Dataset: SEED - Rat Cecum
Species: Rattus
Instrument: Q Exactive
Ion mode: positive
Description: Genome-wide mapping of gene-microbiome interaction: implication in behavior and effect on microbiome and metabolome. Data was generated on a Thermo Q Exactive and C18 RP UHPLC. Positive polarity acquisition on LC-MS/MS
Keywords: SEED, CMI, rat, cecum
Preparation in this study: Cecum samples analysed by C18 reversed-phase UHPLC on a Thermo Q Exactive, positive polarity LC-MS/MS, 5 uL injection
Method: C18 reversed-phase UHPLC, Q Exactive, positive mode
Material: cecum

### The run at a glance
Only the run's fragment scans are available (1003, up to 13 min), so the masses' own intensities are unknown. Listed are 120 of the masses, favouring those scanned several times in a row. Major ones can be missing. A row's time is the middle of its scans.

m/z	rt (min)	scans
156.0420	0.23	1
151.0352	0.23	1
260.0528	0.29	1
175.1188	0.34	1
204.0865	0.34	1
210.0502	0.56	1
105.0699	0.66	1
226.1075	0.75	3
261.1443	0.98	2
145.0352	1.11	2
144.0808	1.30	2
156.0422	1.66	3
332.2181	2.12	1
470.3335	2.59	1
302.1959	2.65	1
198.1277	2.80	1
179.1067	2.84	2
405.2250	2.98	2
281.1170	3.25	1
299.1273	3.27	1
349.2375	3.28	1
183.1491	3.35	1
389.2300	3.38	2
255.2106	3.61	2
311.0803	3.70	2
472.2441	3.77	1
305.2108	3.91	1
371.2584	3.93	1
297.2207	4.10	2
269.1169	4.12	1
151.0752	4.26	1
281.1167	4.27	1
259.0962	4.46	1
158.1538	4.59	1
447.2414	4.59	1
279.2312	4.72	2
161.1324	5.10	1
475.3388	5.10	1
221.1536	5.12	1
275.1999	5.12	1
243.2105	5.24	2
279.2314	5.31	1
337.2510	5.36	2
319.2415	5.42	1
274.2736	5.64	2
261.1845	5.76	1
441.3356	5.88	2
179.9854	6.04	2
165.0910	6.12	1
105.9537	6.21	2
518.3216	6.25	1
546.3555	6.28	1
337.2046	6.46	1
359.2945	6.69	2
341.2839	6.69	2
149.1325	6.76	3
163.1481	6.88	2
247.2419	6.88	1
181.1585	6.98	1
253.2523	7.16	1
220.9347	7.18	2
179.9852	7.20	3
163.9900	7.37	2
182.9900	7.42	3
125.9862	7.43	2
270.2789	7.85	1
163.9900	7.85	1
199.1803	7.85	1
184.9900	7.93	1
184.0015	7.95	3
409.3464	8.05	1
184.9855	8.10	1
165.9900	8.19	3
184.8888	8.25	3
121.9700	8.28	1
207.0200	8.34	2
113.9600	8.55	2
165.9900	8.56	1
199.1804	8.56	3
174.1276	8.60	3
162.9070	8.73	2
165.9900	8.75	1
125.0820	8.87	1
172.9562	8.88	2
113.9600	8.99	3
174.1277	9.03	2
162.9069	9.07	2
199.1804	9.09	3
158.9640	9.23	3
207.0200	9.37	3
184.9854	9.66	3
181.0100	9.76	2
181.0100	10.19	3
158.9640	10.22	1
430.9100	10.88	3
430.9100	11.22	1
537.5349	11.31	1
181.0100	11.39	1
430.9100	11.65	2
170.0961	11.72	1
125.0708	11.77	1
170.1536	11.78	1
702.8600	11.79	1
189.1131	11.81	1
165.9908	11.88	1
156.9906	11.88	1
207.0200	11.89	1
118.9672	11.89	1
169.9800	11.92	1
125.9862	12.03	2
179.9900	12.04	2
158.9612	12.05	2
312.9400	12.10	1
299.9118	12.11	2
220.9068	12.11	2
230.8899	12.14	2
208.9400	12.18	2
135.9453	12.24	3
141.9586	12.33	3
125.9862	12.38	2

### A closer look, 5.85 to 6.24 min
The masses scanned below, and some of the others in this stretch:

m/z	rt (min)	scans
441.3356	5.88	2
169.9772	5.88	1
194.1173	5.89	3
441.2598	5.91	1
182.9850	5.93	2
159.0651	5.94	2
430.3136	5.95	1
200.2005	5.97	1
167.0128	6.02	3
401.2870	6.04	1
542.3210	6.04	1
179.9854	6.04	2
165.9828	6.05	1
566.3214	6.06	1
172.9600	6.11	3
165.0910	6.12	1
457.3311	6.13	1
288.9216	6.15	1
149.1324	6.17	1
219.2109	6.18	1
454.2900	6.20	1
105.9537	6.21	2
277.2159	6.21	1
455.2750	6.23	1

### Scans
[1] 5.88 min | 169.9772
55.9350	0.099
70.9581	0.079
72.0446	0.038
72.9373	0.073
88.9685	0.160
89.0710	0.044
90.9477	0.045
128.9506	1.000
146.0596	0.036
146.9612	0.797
Reads as inorganic or metal-containing ion.

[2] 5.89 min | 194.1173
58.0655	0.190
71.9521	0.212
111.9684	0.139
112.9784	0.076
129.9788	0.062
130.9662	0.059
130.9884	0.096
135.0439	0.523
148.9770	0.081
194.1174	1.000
C11H16NO2+; most likely C11H16NO2 as [M]+. No structure assigned.

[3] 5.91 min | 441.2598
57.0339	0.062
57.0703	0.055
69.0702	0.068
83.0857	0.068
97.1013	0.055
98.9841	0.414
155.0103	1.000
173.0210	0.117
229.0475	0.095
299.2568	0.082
Tentatively the lipid LPG O-14:1 (C20H41O8P, [M+H]+).
Peak formulas, by exact mass:
- 57.0339 C3H5O+
- 57.0703 C4H9+
- 69.0702 C5H9+
- 83.0857 C6H11+
- 97.1013 C7H13+
- 98.9841 H4O4P+
- 155.0103 C3H8O5P+
- 173.0210 C3H10O6P+
- 229.0475 C6H14O7P+
- 299.2568 C18H35O3+

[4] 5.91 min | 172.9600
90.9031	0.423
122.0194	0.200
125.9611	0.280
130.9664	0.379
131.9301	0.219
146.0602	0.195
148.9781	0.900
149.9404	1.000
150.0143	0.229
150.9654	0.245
Reads as inorganic or metal-containing ion.

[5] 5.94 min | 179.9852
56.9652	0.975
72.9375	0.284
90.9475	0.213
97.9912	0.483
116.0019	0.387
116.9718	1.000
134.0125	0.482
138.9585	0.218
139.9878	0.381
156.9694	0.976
Reads as inorganic or metal-containing ion.

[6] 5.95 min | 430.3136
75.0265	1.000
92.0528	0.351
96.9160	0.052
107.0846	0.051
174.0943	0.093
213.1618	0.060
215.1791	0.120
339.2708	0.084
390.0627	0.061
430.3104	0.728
Ranked ion formulas (unconfirmed): C27H44NOS+ 0.63. If right, neutral C27H43NOS, [M+H]+. Under C27H44NOS+: peaks explained: 339.2708 C21H39OS+, 215.1791 C16H23+, 174.0943 C8H16NOS+, 107.0846 C8H11+, 92.0528 C3H10NS+, 75.0265 C3H7S+. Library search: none.

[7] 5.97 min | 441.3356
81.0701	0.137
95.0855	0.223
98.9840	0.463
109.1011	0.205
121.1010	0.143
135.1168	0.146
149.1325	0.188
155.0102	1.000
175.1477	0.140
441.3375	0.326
Composition C29H45O3+; not identified further. This scan alone may not settle the call.

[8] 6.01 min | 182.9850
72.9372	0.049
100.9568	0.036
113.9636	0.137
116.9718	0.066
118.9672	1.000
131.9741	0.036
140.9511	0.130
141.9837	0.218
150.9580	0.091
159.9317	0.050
Reads as inorganic or metal-containing ion.

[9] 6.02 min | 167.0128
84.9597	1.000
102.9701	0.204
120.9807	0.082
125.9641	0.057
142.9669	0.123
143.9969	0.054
Reads as inorganic or metal-containing ion.

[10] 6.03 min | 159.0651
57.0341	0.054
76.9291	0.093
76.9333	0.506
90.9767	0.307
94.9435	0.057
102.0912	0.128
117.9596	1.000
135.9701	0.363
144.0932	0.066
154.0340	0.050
Reads as inorganic or metal-containing ion.

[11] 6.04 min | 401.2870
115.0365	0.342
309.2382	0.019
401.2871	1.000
C20H42NaO6+; most likely C20H42O6 as [M+Na]+. No structure assigned.
Peak formulas, by exact mass:
- 115.0365 C3H8NaO3+
- 401.2871 C20H42NaO6+ precursor

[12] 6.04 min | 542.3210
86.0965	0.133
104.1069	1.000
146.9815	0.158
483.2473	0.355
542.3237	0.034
C26H50NNaO7P+; most likely C26H50NO7P as [M+Na]+. No structure assigned. Class: Glycerophospholipids.
Peak formulas, by exact mass:
- 86.0965 C5H12N+
- 104.1069 C5H14NO+
- 146.9815 C2H5NaO4P+
- 483.2473 C23H41NaO7P+ (loss of C3H9N)
- 542.3237 C26H50NNaO7P+ precursor

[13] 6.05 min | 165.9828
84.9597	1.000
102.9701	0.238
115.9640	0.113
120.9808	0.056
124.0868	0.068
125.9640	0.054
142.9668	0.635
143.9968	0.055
Reads as inorganic or metal-containing ion.

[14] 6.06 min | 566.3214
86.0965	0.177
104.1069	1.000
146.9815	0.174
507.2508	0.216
Tentatively the lipid LPC 20:4 (C28H50NO7P, [M+Na]+).
Peak formulas, by exact mass:
- 86.0965 C5H12N+
- 104.1069 C5H14NO+
- 146.9815 C2H5NaO4P+

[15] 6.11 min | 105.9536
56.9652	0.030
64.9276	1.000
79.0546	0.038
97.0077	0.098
Reads as inorganic or metal-containing ion.

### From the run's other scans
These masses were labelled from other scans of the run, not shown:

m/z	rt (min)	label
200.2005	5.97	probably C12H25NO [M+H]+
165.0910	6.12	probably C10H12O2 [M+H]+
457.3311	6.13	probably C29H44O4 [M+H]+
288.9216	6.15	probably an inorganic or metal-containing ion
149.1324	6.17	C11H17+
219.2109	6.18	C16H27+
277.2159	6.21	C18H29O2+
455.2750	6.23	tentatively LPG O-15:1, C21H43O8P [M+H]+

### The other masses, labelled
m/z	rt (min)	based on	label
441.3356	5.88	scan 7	probably C29H45O3+
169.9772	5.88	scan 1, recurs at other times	probably an inorganic or metal-containing ion (perhaps background, or a peak's tail)
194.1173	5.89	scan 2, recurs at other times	probably C11H16NO2 [M]+ (perhaps background, or a peak's tail)
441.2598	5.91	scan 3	tentatively LPG O-14:1, C20H41O8P [M+H]+
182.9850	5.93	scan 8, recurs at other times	probably an inorganic or metal-containing ion (perhaps background, or a peak's tail)
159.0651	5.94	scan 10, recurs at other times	probably an inorganic or metal-containing ion (perhaps background, or a peak's tail)
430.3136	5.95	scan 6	no label
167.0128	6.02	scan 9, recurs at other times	probably an inorganic or metal-containing ion (perhaps background, or a peak's tail)
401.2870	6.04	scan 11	probably C20H42O6 [M+Na]+
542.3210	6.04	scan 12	probably C26H50NO7P [M+Na]+
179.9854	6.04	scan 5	probably an inorganic or metal-containing ion
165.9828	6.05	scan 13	probably an inorganic or metal-containing ion
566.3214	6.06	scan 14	tentatively LPC 20:4, C28H50NO7P [M+Na]+
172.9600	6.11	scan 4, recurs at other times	probably an inorganic or metal-containing ion (perhaps background, or a peak's tail)
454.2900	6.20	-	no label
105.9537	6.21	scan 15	probably an inorganic or metal-containing ion